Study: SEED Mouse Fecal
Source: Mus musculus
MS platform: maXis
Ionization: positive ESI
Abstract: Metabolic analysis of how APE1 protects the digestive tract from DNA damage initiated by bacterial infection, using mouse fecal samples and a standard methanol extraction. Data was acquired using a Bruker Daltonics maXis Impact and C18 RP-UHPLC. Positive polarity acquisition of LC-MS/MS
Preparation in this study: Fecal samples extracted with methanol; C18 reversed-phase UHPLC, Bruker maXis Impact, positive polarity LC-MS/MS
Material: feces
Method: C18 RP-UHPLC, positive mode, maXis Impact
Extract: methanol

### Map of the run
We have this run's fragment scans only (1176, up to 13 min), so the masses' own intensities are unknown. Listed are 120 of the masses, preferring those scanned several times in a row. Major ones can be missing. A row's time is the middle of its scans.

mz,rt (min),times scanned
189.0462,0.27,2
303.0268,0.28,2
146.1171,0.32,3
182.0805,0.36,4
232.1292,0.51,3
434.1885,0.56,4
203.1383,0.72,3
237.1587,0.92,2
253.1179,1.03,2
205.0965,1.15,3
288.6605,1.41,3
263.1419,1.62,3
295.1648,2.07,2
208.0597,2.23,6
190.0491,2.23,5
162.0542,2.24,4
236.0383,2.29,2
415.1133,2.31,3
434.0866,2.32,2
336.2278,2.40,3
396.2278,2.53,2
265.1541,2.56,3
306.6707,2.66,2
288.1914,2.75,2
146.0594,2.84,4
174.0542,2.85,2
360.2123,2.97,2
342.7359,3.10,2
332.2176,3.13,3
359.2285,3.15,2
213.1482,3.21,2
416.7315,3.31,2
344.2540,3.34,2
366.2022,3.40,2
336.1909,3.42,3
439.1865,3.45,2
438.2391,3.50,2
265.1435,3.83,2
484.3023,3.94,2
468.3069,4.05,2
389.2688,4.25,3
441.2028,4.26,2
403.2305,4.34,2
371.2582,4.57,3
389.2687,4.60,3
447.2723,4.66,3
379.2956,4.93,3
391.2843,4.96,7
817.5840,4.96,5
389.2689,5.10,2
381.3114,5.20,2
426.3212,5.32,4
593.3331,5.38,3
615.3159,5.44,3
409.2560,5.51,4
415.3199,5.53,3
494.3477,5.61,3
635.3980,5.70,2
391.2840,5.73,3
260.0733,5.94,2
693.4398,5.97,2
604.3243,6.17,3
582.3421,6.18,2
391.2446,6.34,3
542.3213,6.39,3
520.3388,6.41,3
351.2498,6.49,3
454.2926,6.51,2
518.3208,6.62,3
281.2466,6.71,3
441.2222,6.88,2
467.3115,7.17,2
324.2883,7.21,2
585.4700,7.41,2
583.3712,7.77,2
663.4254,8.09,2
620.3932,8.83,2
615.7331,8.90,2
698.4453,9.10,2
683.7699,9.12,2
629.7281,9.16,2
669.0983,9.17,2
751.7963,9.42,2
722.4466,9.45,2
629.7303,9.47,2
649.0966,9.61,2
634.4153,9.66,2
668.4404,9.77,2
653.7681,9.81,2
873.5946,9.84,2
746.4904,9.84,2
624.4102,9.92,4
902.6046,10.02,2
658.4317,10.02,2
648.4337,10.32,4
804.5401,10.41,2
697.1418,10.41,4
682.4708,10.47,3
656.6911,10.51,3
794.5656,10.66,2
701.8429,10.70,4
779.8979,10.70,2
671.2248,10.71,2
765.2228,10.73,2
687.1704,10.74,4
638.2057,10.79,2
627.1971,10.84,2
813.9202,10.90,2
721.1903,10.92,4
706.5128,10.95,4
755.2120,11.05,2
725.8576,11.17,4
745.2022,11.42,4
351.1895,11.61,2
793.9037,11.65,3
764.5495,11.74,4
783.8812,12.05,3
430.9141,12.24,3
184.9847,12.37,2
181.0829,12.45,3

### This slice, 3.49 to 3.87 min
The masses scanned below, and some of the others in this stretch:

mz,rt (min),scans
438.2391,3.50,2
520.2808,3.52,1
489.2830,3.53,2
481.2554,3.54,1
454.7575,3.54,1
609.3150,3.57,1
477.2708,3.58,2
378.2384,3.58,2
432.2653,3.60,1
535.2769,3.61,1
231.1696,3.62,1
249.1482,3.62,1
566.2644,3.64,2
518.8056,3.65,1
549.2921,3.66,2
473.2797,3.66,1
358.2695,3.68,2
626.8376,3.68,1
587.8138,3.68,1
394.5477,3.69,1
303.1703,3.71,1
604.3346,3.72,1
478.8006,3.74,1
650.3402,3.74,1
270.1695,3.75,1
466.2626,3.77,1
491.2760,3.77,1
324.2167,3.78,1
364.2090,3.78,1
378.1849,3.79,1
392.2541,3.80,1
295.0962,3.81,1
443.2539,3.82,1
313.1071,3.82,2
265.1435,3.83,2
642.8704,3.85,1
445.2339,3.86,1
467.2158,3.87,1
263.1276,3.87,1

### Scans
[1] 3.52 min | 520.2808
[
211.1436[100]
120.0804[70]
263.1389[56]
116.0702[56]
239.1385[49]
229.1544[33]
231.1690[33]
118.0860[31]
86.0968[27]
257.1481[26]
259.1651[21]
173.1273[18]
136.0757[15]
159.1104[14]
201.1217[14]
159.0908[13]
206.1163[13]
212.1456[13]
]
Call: Fragments with one fitting formula: 159.0908 C10H11N2+, 136.0757 C8H10NO+, 120.0804 C8H10N+, 118.0860 C5H12NO2+, 116.0702 C5H10NO2+, 86.0968 C5H12N+. No confident formula. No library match.

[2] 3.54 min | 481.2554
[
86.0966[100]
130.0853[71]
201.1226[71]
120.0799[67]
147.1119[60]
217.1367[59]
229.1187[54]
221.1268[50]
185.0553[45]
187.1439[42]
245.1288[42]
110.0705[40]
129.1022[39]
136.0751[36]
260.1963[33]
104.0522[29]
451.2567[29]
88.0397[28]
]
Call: Fragments with one fitting formula: 147.1119 C6H15N2O2+, 129.1022 C6H13N2O+, 120.0799 C8H10N+, 110.0705 C5H8N3+, 88.0397 C3H6NO2+, 86.0966 C5H12N+. No confident formula. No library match.

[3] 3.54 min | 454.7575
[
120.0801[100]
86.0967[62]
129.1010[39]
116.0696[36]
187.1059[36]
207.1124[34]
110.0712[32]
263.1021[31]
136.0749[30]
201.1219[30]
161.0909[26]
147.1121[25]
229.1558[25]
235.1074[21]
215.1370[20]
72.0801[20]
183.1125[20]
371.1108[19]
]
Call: Fragments with one fitting formula: 161.0909 C6H13N2O3+, 120.0801 C8H10N+, 116.0696 C5H10NO2+, 86.0967 C5H12N+, 72.0801 C4H10N+. No confident formula. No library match.

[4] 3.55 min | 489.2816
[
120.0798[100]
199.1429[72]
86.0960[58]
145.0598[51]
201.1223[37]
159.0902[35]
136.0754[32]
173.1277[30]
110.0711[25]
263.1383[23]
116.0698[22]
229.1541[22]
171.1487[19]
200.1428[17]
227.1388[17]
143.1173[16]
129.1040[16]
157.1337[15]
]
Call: Fragments with one fitting formula: 157.1337 C8H17N2O+, 145.0598 C5H9N2O3+, 120.0798 C8H10N+, 116.0698 C5H10NO2+, 86.0960 C5H12N+. No confident formula. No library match.

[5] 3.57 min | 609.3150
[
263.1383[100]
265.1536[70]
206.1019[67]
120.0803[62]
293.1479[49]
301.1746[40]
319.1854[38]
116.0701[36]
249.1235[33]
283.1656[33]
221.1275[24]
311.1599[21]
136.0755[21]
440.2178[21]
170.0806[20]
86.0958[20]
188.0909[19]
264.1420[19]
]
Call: Likely formula C29H44N4O10 ([M+H]+, ion C29H45N4O10+). Estimated probability 0.90.
Peak assignments: 86.0958 C5H12N+ | 116.0701 C5H10NO2+ | 120.0803 C8H10N+ | 136.0755 C8H10NO+ | 170.0806 C8H12NO3+ | 188.0909 C8H14NO4+ | 206.1019 C8H16NO5+ | 221.1275 C12H17N2O2+ | 249.1235 C13H17N2O3+ | 263.1383 C14H19N2O3+ | 265.1536 C14H21N2O3+ | 283.1656 C14H23N2O4+ | 293.1479 C15H21N2O4+ | 301.1746 C14H25N2O5+ | 311.1599 C15H23N2O5+ | 319.1854 C14H27N2O6+ | 440.2178 C26H32O6+•

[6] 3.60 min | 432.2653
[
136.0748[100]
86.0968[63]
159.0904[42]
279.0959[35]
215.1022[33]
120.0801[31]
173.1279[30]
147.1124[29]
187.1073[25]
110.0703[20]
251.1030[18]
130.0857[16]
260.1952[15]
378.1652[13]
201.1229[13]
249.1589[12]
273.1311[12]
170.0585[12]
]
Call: Fragments with one fitting formula: 159.0904 C10H11N2+, 120.0801 C8H10N+, 110.0703 C5H8N3+, 86.0968 C5H12N+. No confident formula. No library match.

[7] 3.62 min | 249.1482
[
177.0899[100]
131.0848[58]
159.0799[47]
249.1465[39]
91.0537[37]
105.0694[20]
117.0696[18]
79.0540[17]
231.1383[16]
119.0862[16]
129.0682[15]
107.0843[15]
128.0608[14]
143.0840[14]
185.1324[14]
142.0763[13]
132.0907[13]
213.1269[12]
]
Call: Likely formula C15H20O3 ([M+H]+, ion C15H21O3+). Estimated probability 0.82.
Peak assignments: 79.0540 C6H7+ loss of C9H14O3 | 91.0537 C7H7+ loss of C8H14O3 | 105.0694 C8H9+ loss of C7H12O3 | 107.0843 C8H11+ loss of C7H10O3 | 117.0696 C9H9+ loss of C6H12O3 | 128.0608 C10H8+• | 131.0848 C10H11+ loss of C5H10O3 | 142.0763 C11H10+• | 143.0840 C11H11+ loss of C4H10O3 | 159.0799 C11H11O+ loss of C4H10O2 | 177.0899 C11H13O2+ loss of C4H8O | 185.1324 C14H17+ loss of CH2O2 + H2O | 213.1269 C15H17O+ loss of 2 H2O | 231.1383 C15H19O2+ loss of H2O | 249.1465 C15H21O3+ precursor

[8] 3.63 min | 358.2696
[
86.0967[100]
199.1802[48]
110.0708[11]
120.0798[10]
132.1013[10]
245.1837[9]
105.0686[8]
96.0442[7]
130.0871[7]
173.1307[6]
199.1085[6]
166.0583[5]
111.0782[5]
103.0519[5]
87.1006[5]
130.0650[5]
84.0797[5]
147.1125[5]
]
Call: Tentatively Leu-leu-leu, CC(C)CC(N)C(=O)NC(CC(C)C)C(=O)NC(CC(C)C)C(=O)O or a related isomer (C18H35N3O4, [M+H]+). Estimated probability 0.51.
Peak assignments: 84.0797 C5H10N+ | 86.0967 C5H12N+ | 96.0442 C5H6NO+ | 105.0686 C8H9+ | 110.0708 C5H8N3+ | 120.0798 C8H10N+ | 130.0650 C9H8N+ | 132.1013 C6H14NO2+ | 147.1125 C6H15N2O2+ | 173.1307 C13H17+ | 199.1802 C11H23N2O+ loss of C7H13NO3 | 245.1837 C12H25N2O3+ loss of C6H11NO
Structure candidates for C18H35N3O4 [M+H]+, most likely first: 0.19 Leu-leu-leu, CC(C)CC(N)C(=O)NC(CC(C)C)C(=O)NC(CC(C)C)C(=O)O | 0.05 Ile-Ile-Ile, CCC(C)C(N)C(=O)NC(C(=O)NC(C(=O)O)C(C)CC)C(C)CC | 0.76 other

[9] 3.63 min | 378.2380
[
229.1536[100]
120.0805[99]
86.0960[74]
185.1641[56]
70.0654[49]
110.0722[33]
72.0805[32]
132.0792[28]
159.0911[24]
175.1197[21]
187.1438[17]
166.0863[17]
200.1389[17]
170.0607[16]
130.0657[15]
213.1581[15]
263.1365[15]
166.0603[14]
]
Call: Tentatively Val-Phe-Ile, CCC(C)C(NC(=O)C(Cc1ccccc1)NC(=O)C(N)C(C)C)C(=O)O or a related isomer (C20H31N3O4, [M+H]+). Estimated probability 0.51.
Peak assignments: 70.0654 C4H8N+ | 72.0805 C4H10N+ | 86.0960 C5H12N+ | 120.0805 C8H10N+ | 132.0792 C9H10N+ | 159.0911 C10H11N2+ | 166.0603 C7H8N3O2+ | 166.0863 C9H12NO2+ | 185.1641 C10H21N2O+ loss of C10H11NO3 | 187.1438 C9H19N2O2+ loss of C11H13NO2 | 200.1389 C9H18N3O2+ loss of C11H14O2 | 213.1581 C11H21N2O2+ loss of C9H11NO2 | 229.1536 C11H21N2O3+ loss of C9H11NO | 263.1365 C14H19N2O3+ loss of C6H13NO

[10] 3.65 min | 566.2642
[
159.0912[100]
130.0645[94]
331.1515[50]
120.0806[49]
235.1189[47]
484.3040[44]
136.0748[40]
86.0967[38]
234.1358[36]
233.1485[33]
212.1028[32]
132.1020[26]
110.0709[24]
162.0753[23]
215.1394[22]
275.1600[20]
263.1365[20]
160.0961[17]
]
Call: Fragments with one fitting formula: 132.1020 C6H14NO2+, 130.0645 C9H8N+, 120.0806 C8H10N+, 86.0967 C5H12N+. No confident formula. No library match.

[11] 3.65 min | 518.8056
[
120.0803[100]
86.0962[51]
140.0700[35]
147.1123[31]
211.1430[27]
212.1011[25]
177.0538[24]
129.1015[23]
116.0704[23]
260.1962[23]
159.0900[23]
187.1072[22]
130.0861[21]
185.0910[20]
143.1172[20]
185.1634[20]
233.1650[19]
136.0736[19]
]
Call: Fragments with one fitting formula: 130.0861 C6H12NO2+, 120.0803 C8H10N+, 116.0704 C5H10NO2+, 86.0962 C5H12N+. No confident formula. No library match.

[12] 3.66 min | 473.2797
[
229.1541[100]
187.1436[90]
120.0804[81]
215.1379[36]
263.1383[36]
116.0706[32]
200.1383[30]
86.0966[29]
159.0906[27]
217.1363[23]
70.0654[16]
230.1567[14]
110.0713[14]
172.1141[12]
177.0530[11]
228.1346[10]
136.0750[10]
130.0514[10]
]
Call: Fragments with one fitting formula: 159.0906 C10H11N2+, 120.0804 C8H10N+, 116.0706 C5H10NO2+, 86.0966 C5H12N+, 70.0654 C4H8N+. No confident formula. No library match.

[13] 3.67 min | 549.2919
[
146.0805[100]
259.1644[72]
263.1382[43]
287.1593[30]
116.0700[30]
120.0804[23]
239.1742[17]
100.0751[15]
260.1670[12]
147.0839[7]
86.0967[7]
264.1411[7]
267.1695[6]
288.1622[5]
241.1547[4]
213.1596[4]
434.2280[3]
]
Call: Tentative composition C27H41N4O8+. Estimated probability 0.63.
Peak assignments: 86.0967 C5H12N+ | 100.0751 C5H10NO+ | 116.0700 C5H10NO2+ | 120.0804 C8H10N+ | 146.0805 C6H12NO3+ | 239.1742 C13H23N2O2+ | 241.1547 C12H21N2O3+ | 259.1644 C12H23N2O4+ | 263.1382 C14H19N2O3+ | 267.1695 C14H23N2O3+ | 287.1593 C13H23N2O5+

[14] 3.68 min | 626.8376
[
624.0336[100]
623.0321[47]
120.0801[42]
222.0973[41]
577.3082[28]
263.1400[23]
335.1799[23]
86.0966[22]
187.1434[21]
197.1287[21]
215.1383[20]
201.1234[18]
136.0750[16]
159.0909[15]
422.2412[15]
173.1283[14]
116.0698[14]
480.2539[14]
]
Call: Fragments with one fitting formula: 159.0909 C10H11N2+, 120.0801 C8H10N+, 116.0698 C5H10NO2+, 86.0966 C5H12N+. No confident formula. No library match.

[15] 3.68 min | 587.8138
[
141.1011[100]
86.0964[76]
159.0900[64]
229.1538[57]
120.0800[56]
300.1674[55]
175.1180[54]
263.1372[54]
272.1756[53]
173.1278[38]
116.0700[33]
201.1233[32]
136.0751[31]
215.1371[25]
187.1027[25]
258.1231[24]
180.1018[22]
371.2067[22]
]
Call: Fragments with one fitting formula: 120.0800 C8H10N+, 116.0700 C5H10NO2+, 86.0964 C5H12N+. No confident formula. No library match.

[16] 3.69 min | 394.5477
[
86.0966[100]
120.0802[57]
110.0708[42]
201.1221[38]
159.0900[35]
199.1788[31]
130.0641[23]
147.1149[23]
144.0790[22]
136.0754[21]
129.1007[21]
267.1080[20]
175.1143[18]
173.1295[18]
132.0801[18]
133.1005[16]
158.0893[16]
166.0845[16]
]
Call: Fragments with one fitting formula: 133.1005 C10H13+, 132.0801 C9H10N+, 130.0641 C9H8N+, 120.0802 C8H10N+, 86.0966 C5H12N+. No confident formula. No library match.

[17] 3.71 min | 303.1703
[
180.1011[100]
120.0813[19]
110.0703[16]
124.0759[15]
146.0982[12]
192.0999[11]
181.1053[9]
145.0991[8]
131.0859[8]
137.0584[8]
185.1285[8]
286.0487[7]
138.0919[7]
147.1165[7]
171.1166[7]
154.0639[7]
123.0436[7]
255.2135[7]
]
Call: Likely formula C17H22N2O3 ([M+H]+, ion C17H23N2O3+). This scan alone may not settle the call. Estimated probability 0.78.
Peak assignments: 120.0813 C8H10N+ loss of C9H13NO3 | 123.0436 C7H7O2+ loss of C10H16N2O | 124.0759 C7H10NO+ loss of C10H13NO2 | 131.0859 C10H11+ loss of C7H12N2O3 | 137.0584 C8H9O2+ loss of C9H14N2O | 147.1165 C11H15+ loss of C6H8N2O3 | 154.0639 C11H8N+ loss of C6H15NO3 | 171.1166 C13H15+ loss of C4H8N2O3 | 180.1011 C10H14NO2+ loss of C7H9NO | 185.1285 C9H17N2O2+ loss of C8H6O | 192.0999 C11H14NO2+ loss of C6H9NO

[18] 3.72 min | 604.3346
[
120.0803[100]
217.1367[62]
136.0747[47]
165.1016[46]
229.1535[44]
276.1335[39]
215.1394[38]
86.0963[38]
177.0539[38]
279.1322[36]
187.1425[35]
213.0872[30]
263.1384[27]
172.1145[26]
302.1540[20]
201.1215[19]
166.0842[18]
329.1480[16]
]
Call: Tentative composition C30H46N5O8+. Estimated probability 0.56.
Peak assignments: 86.0963 C5H12N+ | 120.0803 C8H10N+ | 136.0747 C8H10NO+ | 165.1016 C9H13N2O+ | 166.0842 C7H10N4O+• | 177.0539 C10H9O3+ | 187.1425 C9H19N2O2+ | 213.0872 C9H13N2O4+ | 215.1394 C10H19N2O3+ | 229.1535 C11H21N2O3+ | 263.1384 C14H19N2O3+ | 276.1335 C14H18N3O3+ | 279.1322 C14H19N2O4+ | 329.1480 C18H21N2O4+

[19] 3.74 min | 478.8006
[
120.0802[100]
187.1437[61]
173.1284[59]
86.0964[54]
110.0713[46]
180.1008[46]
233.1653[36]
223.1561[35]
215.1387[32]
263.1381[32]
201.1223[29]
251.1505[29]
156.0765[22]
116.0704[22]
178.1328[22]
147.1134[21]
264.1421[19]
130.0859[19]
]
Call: Fragments with one fitting formula: 120.0802 C8H10N+, 116.0704 C5H10NO2+, 86.0964 C5H12N+. No confident formula. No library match.

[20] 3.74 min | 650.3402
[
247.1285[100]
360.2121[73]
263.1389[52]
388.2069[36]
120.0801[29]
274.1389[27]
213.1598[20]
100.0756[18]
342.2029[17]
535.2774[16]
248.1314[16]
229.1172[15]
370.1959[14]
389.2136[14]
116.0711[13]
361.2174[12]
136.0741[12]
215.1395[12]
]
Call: Likely formula C31H47N5O10 ([M+H]+, ion C31H48N5O10+). Estimated probability 0.78.
Peak assignments: 100.0756 C5H10NO+ | 116.0711 C5H10NO2+ | 120.0801 C8H10N+ | 213.1598 C11H21N2O2+ | 215.1395 C10H19N2O3+ | 229.1172 C10H17N2O4+ | 247.1285 C10H19N2O5+ | 263.1389 C14H19N2O3+ | 274.1389 C11H20N3O5+ | 360.2121 C16H30N3O6+ | 370.1959 C17H28N3O6+ | 388.2069 C17H30N3O7+

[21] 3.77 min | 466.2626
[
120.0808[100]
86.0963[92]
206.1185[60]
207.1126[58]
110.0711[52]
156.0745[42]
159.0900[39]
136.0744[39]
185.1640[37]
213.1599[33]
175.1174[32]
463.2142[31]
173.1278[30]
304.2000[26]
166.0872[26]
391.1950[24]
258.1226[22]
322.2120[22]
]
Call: Fragments with one fitting formula: 120.0808 C8H10N+, 86.0963 C5H12N+. No confident formula. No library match.

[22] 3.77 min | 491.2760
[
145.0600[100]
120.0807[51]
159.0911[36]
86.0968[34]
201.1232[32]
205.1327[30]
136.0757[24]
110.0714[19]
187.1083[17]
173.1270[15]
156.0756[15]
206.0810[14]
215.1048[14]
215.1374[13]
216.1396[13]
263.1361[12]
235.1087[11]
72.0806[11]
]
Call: Fragments with one fitting formula: 159.0911 C10H11N2+, 156.0756 C6H10N3O2+, 145.0600 C5H9N2O3+, 136.0757 C8H10NO+, 120.0807 C8H10N+, 86.0968 C5H12N+, 72.0806 C4H10N+. No confident formula. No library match.

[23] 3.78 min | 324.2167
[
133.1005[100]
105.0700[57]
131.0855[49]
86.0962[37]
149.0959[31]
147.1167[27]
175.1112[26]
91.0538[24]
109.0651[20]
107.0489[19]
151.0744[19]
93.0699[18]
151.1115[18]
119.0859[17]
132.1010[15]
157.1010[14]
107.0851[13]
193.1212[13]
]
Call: Tentatively JA-L-Ile, CCC=CCC1C(=O)CCC1CC(=O)NC(C(=O)O)C(C)CC or a related isomer (C18H29NO4, [M+H]+). Estimated probability 0.52.
Peak assignments: 86.0962 C5H12N+ | 91.0538 C7H7+ | 93.0699 C7H9+ | 105.0700 C8H9+ | 107.0489 C7H7O+ | 107.0851 C8H11+ | 109.0651 C7H9O+ | 119.0859 C9H11+ | 131.0855 C10H11+ loss of C8H19NO4 | 132.1010 C6H14NO2+ loss of C12H16O2 | 133.1005 C10H13+ loss of C8H17NO4 | 147.1167 C11H15+ loss of C7H15NO4 | 149.0959 C10H13O+ loss of C8H17NO3 | 151.0744 C9H11O2+ loss of C9H19NO2 | 151.1115 C10H15O+ loss of C8H15NO3 | 157.1010 C12H13+ | 175.1112 C12H15O+ loss of C6H15NO3 | 193.1212 C12H17O2+ loss of C6H13NO2

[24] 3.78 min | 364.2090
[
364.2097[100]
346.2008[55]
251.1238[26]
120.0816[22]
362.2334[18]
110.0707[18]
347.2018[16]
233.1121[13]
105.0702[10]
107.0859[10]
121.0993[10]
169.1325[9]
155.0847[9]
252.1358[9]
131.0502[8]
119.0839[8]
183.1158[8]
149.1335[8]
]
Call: Fragments with one fitting formula: 155.0847 C12H11+, 107.0859 C8H11+, 105.0702 C8H9+. No confident formula. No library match.

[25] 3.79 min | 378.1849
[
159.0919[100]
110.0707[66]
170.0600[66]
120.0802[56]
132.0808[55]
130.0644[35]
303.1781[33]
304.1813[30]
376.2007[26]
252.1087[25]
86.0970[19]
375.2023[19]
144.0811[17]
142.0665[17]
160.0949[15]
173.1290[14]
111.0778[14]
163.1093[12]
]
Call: Fragments with one fitting formula: 144.0811 C10H10N+, 132.0808 C9H10N+, 130.0644 C9H8N+, 120.0802 C8H10N+, 86.0970 C5H12N+. No confident formula. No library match.

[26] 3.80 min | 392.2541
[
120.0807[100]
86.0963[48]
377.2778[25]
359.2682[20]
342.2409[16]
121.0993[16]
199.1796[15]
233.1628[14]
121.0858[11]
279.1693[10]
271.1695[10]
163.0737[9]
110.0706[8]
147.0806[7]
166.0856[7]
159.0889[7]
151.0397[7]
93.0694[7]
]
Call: Tentative composition C21H34N3O4+. Estimated probability 0.54.
Peak assignments: 86.0963 C5H12N+ | 93.0694 C7H9+ | 110.0706 C5H8N3+ | 120.0807 C8H10N+ | 147.0806 C10H11O+ | 166.0856 C9H12NO2+ | 199.1796 C11H23N2O+ loss of C10H11NO3 | 233.1628 C14H21N2O+ loss of C7H13NO3 | 271.1695 C18H23O2+ loss of C3H11N3O2 | 279.1693 C15H23N2O3+ loss of C6H11NO
Structure candidates for C21H33N3O4 [M+H]+, most likely first: 0.15 Leu-Leu-Phe, CC(C)CC(N)C(=O)NC(CC(C)C)C(=O)NC(Cc1ccccc1)C(=O)O | 0.10 Leu-Phe-Leu, CC(C)CC(N)C(=O)NC(Cc1ccccc1)C(=O)NC(CC(C)C)C(=O)O | 0.04 Ile-Phe-Leu, CCC(C)C(N)C(=O)NC(Cc1ccccc1)C(=O)NC(CC(C)C)C(=O)O | 0.03 Ile-Phe-Ile, CCC(C)C(N)C(=O)NC(Cc1ccccc1)C(=O)NC(C(=O)O)C(C)CC | 0.03 Leu-Phe-Ile, CCC(C)C(NC(=O)C(Cc1ccccc1)NC(=O)C(N)CC(C)C)C(=O)O | 0.65 other

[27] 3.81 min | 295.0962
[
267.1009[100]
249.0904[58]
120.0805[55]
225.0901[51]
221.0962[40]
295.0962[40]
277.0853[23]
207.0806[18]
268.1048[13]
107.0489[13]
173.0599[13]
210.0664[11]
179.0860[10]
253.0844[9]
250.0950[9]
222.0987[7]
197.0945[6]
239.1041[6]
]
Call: Precursor loses H2O to 277.0853, CO to 267.1009, CH2O2 to 249.0904, C2H2O3 to 221.0962. Fragments with one fitting formula: 120.0805 C8H10N+. No confident formula. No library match.

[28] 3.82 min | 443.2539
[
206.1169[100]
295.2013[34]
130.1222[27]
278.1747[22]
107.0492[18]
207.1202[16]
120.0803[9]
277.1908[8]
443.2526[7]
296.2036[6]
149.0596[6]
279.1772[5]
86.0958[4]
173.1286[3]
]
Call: Likely formula C25H34N2O5 ([M+H]+, ion C25H35N2O5+). Estimated probability 0.79.
Peak assignments: 107.0492 C7H7O+ | 120.0803 C8H10N+ | 130.1222 C7H16NO+ | 149.0596 C9H9O2+ | 206.1169 C12H16NO2+ | 277.1908 C16H25N2O2+ loss of C9H10O3 | 278.1747 C16H24NO3+ loss of C9H11NO2 | 295.2013 C16H27N2O3+ loss of C9H8O2
Structure candidates for C25H34N2O5 [M+H]+, most likely first: 0.18 O=C(CCc1ccc(O)cc1)NCCCN(CCCCO)C(=O)CCc1ccc(O)cc1 (in silico) | 0.82 other

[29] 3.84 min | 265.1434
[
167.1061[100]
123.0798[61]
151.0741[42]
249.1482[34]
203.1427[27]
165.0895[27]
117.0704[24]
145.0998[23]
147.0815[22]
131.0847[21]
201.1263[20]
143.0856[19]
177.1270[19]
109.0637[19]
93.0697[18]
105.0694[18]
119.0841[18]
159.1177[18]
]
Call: Likely formula C15H20O4 ([M+H]+, ion C15H21O4+). Estimated probability 0.70.
Peak assignments: 93.0697 C7H9+ loss of C8H12O4 | 105.0694 C8H9+ loss of C7H12O4 | 109.0637 C7H9O+ loss of C8H12O3 | 117.0704 C9H9+ loss of C6H12O4 | 119.0841 C9H11+ loss of C6H10O4 | 123.0798 C8H11O+ loss of C7H10O3 | 131.0847 C10H11+ loss of C5H10O4 | 143.0856 C11H11+ loss of C4H10O4 | 145.0998 C11H13+ loss of C4H8O4 | 151.0741 C9H11O2+ loss of C6H10O2 | 165.0895 C10H13O2+ loss of C5H8O2 | 167.1061 C10H15O2+ loss of C5H6O2 | 177.1270 C12H17O+ loss of C3H4O3 | 201.1263 C14H17O+ loss of CH2O2 + H2O | 203.1427 C14H19O+ loss of CH2O3

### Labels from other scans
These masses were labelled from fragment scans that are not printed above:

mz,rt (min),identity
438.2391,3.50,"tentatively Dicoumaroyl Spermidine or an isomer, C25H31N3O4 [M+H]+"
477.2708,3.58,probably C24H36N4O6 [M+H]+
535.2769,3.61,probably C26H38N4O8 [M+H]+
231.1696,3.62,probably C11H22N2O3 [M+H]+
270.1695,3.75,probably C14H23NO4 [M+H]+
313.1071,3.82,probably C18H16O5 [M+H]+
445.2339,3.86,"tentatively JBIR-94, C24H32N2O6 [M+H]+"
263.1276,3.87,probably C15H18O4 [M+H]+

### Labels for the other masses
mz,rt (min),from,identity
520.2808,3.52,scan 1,no label
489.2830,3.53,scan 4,no label
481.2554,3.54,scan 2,no label
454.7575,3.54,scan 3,no label
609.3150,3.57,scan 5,probably C29H44N4O10 [M+H]+
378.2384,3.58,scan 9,"tentatively Val-Phe-Ile or an isomer, C20H31N3O4 [M+H]+"
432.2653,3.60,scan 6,no label
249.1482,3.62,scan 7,probably C15H20O3 [M+H]+
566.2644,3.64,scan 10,no label
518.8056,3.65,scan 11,no label
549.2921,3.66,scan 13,tentatively C27H41N4O8+
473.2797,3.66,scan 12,no label
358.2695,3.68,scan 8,"tentatively Leu-leu-leu or an isomer, C18H35N3O4 [M+H]+"
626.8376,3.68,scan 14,no label
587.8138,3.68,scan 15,no label
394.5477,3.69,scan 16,no label
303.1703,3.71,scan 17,probably C17H22N2O3 [M+H]+
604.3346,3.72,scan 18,tentatively C30H46N5O8+
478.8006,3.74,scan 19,no label
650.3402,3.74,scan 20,probably C31H47N5O10 [M+H]+
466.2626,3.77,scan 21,no label
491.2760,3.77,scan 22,no label
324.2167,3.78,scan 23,"tentatively JA-L-Ile or an isomer, C18H29NO4 [M+H]+"
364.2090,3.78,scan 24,no label
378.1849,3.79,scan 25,no label
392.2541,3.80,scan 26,tentatively C21H34N3O4+
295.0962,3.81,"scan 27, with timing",probably [M+H-H2O]+ of the molecule that gives 313.1071 (C18H16O5)
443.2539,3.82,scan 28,probably C25H34N2O5 [M+H]+
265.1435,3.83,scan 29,probably C15H20O4 [M+H]+
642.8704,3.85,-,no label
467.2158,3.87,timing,probably [M+Na]+ of the molecule that gives 445.2339 (tentatively JBIR-94)

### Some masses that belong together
- At 3.82 min, 2 masses probably come from one molecule, C18H16O5: 313.1071 [M+H]+ and 295.0962 [M+H-H2O]+.
- At 3.86 min, 2 masses probably come from one molecule, tentatively JBIR-94 (C24H32N2O6): 445.2339 [M+H]+ and 467.2158 [M+Na]+.